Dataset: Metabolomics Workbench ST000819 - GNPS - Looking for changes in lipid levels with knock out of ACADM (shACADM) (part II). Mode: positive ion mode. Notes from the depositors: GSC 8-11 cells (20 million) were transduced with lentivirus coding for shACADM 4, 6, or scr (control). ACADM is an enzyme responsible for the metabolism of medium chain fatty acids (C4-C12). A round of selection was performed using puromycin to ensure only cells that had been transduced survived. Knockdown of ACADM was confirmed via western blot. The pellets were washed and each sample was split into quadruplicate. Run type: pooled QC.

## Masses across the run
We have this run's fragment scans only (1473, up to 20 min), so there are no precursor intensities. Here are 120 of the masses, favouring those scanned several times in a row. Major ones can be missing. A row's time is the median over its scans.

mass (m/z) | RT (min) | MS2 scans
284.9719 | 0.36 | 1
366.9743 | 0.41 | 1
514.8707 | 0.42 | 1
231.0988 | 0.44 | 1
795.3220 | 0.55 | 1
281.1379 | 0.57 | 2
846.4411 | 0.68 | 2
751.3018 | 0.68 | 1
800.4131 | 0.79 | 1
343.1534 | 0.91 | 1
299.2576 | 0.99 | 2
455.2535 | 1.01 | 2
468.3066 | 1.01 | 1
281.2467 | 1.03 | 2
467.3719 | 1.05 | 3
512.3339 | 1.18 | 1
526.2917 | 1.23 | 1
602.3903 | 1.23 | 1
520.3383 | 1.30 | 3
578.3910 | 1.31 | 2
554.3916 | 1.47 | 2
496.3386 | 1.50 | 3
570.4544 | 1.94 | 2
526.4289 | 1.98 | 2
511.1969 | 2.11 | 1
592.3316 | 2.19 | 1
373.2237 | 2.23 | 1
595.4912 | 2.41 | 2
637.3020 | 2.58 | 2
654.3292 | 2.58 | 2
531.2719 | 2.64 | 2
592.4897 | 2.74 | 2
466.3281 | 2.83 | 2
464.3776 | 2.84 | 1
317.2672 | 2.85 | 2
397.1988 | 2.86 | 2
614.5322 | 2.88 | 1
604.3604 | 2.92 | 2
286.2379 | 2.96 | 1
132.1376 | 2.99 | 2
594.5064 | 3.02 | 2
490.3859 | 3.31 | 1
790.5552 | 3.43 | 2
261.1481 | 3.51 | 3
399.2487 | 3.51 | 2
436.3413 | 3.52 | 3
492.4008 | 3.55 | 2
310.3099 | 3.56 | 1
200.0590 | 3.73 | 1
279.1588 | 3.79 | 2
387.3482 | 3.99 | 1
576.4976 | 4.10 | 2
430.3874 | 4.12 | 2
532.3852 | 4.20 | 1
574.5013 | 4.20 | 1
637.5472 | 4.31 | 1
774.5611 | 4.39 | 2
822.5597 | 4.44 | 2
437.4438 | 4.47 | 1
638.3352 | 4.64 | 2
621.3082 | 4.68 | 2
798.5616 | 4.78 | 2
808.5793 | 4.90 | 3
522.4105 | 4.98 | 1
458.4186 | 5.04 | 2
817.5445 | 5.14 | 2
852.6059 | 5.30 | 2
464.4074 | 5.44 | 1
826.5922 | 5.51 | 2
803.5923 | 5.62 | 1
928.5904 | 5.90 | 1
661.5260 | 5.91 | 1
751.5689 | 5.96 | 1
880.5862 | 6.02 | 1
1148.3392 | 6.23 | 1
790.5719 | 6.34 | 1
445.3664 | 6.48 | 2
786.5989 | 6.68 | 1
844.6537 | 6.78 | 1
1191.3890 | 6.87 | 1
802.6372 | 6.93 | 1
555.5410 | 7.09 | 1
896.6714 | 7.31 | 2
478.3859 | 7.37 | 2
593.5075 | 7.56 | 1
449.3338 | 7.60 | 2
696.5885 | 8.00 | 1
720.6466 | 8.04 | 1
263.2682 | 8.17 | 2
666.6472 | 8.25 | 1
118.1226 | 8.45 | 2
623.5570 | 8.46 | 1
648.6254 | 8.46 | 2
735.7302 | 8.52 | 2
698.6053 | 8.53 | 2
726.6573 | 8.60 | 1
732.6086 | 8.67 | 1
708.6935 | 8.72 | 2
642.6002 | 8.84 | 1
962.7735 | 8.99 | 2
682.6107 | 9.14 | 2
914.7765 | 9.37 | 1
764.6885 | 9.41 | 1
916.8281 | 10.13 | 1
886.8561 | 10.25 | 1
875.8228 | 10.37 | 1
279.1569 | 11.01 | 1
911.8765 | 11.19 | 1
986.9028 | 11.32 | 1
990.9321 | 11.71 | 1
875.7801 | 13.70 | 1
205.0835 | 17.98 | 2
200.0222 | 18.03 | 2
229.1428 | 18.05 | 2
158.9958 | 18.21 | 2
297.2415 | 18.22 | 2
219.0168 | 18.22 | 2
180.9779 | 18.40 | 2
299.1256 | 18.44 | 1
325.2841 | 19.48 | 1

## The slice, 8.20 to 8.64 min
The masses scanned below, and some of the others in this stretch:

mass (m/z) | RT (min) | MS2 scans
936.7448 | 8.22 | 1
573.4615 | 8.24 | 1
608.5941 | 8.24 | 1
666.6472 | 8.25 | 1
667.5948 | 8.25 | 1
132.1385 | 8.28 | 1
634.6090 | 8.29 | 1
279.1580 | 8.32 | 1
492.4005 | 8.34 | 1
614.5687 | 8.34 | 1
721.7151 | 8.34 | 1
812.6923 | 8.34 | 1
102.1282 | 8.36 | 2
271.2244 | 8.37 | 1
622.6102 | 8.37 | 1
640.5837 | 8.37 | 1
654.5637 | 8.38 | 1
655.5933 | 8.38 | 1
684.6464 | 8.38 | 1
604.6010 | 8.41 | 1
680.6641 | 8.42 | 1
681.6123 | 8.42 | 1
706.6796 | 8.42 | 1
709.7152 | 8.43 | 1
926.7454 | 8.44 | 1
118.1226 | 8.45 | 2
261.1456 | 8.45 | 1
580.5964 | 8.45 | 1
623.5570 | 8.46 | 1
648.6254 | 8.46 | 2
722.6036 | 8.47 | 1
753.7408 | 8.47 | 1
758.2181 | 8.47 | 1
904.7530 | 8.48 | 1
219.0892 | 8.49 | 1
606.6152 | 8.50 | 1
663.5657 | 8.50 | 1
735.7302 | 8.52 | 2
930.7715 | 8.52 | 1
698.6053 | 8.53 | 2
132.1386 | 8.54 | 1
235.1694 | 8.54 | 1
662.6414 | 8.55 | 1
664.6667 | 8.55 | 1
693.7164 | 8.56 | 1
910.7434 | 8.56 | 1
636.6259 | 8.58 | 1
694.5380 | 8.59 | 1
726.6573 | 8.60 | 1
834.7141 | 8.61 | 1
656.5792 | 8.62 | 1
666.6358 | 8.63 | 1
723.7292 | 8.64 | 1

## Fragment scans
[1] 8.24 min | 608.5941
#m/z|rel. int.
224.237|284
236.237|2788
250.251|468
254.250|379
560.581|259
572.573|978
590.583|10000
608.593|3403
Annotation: A weak lead: Cer 39:1;O2, C39H77NO3, [M+H]+.
Peak formulas, by exact mass: 236.237: C16H30N+; 572.573: C39H74NO+ (2 H2O lost); 590.583: C39H76NO2+ (H2O lost); 608.593: C39H78NO3+ precursor

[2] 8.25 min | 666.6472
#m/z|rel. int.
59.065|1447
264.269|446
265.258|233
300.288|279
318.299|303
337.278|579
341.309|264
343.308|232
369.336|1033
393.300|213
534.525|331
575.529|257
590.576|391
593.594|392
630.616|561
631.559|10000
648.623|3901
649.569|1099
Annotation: Likely inorganic or metal-containing ion. This scan alone may not settle the call.

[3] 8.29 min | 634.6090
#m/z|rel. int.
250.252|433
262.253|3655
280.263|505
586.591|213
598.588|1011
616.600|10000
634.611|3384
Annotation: The ion is C41H80NO3+.
Peak formulas, by exact mass: 250.252: C17H32N+; 262.253: C18H32N+; 280.263: C18H34NO+; 598.588: C41H76NO+ (2 H2O lost); 616.600: C41H78NO2+ (H2O lost); 634.611: C41H80NO3+ precursor

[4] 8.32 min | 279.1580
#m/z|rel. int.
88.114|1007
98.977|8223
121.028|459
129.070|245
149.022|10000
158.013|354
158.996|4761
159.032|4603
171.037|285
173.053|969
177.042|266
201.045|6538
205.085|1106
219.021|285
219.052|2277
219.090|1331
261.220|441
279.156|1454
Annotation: Likely calcium adduct ion: CaC10H27N2O4+.

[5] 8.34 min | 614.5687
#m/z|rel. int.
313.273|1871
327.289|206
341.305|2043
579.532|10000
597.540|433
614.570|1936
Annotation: diacylglycerol; DG 16:0_18:0; C37H72O5; [M+NH4]+. Branching and the place of the chain on the backbone are not determined.
Peak formulas, by exact mass: 313.273: C19H37O3+; 341.305: C21H41O3+; 579.532: C37H71O4+ (H2O + NH3 lost); 614.570: C37H76NO5+ precursor

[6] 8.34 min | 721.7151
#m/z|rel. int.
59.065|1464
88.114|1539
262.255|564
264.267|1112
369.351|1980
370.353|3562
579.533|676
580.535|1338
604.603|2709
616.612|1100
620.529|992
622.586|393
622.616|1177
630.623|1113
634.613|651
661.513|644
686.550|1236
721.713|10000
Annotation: Ranked ion formulas (unconfirmed): C46H93N2O3+, score 0.27.

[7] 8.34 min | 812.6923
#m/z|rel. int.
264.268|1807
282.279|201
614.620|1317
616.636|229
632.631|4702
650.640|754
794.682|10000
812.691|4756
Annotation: Ion C48H94NO8+, likely [M+H]+ of C48H93NO8; structure open. Class: Sphingolipids.
Peak formulas, by exact mass: 264.268: C18H34N+; 614.620: C42H80NO+; 632.631: C42H82NO2+; 650.640: C42H84NO3+; 794.682: C48H92NO7+ (H2O lost); 812.691: C48H94NO8+ precursor

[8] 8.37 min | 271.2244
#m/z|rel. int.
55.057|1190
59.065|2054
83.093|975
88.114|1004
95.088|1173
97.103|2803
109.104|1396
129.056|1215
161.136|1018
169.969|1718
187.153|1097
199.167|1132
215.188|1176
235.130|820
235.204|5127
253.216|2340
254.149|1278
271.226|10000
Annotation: Best ion formula, uncertain: C16H31O3+.

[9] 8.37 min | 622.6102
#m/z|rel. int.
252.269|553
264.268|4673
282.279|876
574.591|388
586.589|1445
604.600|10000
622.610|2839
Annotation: Lipid: Cer 18:1;O2/22:0 (C40H79NO3, [M+H]+).
Peak formulas, by exact mass: 252.269: C17H34N+; 264.268: C18H34N+; 282.279: C18H36NO+; 586.589: C40H76NO+ (2 H2O lost); 604.600: C40H78NO2+ (H2O lost); 622.610: C40H80NO3+ precursor

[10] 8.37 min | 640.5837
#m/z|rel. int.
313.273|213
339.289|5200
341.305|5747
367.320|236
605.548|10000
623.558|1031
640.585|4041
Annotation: DG 18:0_18:1, C39H74O5, [M+NH4]+; diacylglycerol by its class-specific fragments.
Peak formulas, by exact mass: 339.289: C21H39O3+; 341.305: C21H41O3+; 605.548: C39H73O4+ (H2O + NH3 lost); 623.558: C39H75O5+ (NH3 lost); 640.585: C39H78NO5+ precursor

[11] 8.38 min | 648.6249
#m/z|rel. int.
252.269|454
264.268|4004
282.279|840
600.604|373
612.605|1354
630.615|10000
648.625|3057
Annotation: ceramide; Cer 18:1;O2/24:1; C42H81NO3; [M+H]+.
Peak formulas, by exact mass: 252.269: C17H34N+; 264.268: C18H34N+; 282.279: C18H36NO+; 612.605: C42H78NO+ (2 H2O lost); 630.615: C42H80NO2+ (H2O lost); 648.625: C42H82NO3+ precursor

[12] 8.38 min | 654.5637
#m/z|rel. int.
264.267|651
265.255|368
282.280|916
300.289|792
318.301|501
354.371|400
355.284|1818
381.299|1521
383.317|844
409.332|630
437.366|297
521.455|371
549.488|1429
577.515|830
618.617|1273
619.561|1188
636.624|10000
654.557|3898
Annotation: Best ion formula, uncertain: C39H76NO6+.

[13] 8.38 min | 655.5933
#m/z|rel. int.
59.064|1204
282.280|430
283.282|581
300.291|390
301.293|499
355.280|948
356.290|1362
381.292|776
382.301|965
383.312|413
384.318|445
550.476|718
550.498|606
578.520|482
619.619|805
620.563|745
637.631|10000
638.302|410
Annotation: The ion is C39H79N2O5+. Another ion of the same compound would help confirm this.

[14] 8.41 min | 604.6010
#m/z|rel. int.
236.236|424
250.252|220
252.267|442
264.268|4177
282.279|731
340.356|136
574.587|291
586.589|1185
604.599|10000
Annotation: Appears at about the same time as scan 9, and together they fit one molecule, C40H79NO3, as [M+H]+ there and [M+H-H2O]+ here. The ion is then C40H78NO2+.
Peak formulas, by exact mass: 236.236: C16H30N+; 250.252: C17H32N+; 264.268: C18H34N+; 282.279: C18H36NO+; 586.589: C40H76NO+ (H2O lost); 604.599: C40H78NO2+ precursor

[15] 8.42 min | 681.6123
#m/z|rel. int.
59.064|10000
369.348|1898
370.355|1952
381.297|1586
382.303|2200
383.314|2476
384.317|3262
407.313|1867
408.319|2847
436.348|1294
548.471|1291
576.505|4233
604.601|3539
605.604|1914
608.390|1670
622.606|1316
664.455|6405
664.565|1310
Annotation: Best ion formula, uncertain: C41H81N2O5+. Another ion of the same compound would help confirm this.

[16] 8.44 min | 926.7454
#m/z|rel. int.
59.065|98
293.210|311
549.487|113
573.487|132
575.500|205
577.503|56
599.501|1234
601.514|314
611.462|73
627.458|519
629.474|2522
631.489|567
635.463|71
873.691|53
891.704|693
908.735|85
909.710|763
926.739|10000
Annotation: Best ion formula, uncertain: C57H100NO8+.
Peak formulas, by exact mass: 293.210: C18H29O3+; 549.487: C35H65O4+; 573.487: C37H65O4+; 575.500: C37H67O4+; 599.501: C39H67O4+; 629.474: C39H65O6+; 631.489: C39H67O6+; 891.704: C57H95O7+ (H2O + NH3 lost); 926.739: C57H100NO8+ precursor

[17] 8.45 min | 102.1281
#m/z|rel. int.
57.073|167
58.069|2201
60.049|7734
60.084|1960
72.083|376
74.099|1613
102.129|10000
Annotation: Best ion formula, uncertain: C6H16N+. Much of the strong signal is not assigned to this ion.

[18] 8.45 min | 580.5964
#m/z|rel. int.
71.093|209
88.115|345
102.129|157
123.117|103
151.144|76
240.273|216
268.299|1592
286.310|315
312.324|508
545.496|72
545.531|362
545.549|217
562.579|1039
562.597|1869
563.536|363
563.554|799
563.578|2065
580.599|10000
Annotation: Likely inorganic or metal-containing ion.

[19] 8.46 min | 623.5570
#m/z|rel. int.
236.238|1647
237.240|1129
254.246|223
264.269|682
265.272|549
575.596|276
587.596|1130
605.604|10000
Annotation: The ion is C39H75O5+. Much of the strong signal is not assigned to this ion.

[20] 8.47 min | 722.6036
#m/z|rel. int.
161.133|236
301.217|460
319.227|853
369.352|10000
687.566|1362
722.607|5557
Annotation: [M+NH4]+ of CE 20:4;O2, C47H76O4.
Peak formulas, by exact mass: 301.217: C20H29O2+; 319.227: C20H31O3+; 369.352: C27H45+; 722.607: C47H80NO4+ precursor

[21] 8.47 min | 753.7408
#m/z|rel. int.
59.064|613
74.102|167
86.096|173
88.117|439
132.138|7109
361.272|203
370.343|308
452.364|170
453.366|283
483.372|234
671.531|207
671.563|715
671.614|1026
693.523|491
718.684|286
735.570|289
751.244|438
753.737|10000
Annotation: Low-mass fragments fit 132.138 C7H18NO+. Ranked ion formulas (unconfirmed): C47H97N2O4+, score 0.09.

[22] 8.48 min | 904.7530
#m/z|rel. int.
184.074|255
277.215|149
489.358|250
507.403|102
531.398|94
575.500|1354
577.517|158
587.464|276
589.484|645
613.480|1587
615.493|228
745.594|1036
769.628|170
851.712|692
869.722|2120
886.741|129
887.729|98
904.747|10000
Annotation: Mass differences fit H2O + NH3 to 869.722. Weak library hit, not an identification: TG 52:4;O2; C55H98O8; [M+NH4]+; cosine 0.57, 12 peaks.

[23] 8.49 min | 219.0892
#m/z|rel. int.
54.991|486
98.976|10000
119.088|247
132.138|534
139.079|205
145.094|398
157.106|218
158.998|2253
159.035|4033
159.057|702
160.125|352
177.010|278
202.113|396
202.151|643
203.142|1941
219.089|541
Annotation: Likely metal adduct ion.

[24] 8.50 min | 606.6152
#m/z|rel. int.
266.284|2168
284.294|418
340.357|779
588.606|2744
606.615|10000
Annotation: The ion is C40H80NO2+. Class: Sphingolipids.
Peak formulas, by exact mass: 266.284: C18H36N+; 284.294: C18H38NO+; 340.357: C22H46NO+; 588.606: C40H78NO+ (H2O lost); 606.615: C40H80NO2+ precursor

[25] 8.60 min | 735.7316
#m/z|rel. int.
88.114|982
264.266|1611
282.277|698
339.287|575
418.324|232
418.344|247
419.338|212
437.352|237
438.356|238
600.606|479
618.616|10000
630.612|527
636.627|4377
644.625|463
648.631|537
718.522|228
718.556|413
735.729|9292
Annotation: Ranked ion formulas (unconfirmed): C47H95N2O3+, score 0.27.

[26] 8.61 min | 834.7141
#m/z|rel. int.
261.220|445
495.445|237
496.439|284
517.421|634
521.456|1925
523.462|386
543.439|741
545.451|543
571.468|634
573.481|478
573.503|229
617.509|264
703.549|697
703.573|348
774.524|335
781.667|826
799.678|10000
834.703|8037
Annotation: Best ion formula, uncertain: C51H96NO7+.
Peak formulas, by exact mass: 261.220: C18H29O+; 521.456: C33H61O4+; 781.667: C51H89O5+ (2 H2O + NH3 lost); 799.678: C51H91O6+ (H2O + NH3 lost)

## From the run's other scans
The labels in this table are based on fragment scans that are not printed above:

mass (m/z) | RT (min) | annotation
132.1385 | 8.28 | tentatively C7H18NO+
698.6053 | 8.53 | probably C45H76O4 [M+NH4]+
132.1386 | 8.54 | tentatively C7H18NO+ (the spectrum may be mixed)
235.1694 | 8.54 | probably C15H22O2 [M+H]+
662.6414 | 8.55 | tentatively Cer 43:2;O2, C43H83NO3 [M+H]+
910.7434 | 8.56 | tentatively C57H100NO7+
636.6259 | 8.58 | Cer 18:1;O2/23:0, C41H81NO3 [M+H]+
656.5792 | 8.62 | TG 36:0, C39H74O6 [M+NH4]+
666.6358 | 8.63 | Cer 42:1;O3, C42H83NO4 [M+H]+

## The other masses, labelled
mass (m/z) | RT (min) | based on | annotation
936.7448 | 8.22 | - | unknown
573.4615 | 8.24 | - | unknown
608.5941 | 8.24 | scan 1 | tentatively Cer 39:1;O2, C39H77NO3 [M+H]+
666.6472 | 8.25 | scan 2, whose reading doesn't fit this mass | unknown
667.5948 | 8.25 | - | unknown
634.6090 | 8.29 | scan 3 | C41H80NO3+
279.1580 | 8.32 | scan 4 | probably a calcium adduct ion
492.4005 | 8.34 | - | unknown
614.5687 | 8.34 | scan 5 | DG 16:0_18:0, C37H72O5 [M+NH4]+
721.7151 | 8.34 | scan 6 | unknown
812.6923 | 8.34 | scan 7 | probably C48H93NO8 [M+H]+
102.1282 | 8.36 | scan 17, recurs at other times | tentatively C6H16N+ (the spectrum may be mixed) (perhaps background, or a peak's tail)
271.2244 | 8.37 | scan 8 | tentatively C16H31O3+
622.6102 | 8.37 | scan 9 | Cer 18:1;O2/22:0, C40H79NO3 [M+H]+
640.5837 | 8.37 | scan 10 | DG 18:0_18:1, C39H74O5 [M+NH4]+
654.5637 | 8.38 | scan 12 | tentatively C39H76NO6+
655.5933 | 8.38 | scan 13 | probably C39H79N2O5+
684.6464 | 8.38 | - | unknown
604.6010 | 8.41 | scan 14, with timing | probably [M+H-H2O]+ of the molecule that gives 622.6102 (Cer 18:1;O2/22:0)
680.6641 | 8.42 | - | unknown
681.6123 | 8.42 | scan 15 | tentatively C41H81N2O5+
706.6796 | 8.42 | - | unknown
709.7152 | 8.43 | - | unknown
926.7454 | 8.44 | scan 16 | tentatively C57H100NO8+
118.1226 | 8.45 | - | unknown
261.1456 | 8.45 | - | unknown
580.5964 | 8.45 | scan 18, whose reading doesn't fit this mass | unknown
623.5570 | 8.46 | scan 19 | probably C39H75O5+ (the spectrum may be mixed)
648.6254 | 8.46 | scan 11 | Cer 18:1;O2/24:1, C42H81NO3 [M+H]+
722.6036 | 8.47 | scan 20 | CE 20:4;O2, C47H76O4 [M+NH4]+
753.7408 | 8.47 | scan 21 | unknown
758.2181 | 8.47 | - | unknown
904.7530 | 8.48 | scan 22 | unknown
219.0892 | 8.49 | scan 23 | probably a metal adduct ion
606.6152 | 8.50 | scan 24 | C40H80NO2+
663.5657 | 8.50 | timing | probably [M+H-H2O]+ of the molecule that gives 698.6053 (C45H76O4)
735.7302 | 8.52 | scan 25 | unknown
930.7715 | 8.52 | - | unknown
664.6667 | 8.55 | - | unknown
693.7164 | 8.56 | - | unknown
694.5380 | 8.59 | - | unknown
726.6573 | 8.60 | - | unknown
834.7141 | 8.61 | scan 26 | tentatively C51H96NO7+
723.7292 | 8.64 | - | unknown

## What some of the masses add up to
- At 8.37 min, 2 masses probably come from one molecule, Cer 18:1;O2/22:0 (C40H79NO3): 622.6102 [M+H]+ and 604.6010 [M+H-H2O]+.
- At 8.53 min, 2 masses probably come from one molecule, C45H76O4: 698.6053 [M+NH4]+ and 663.5657 [M+H-H2O]+.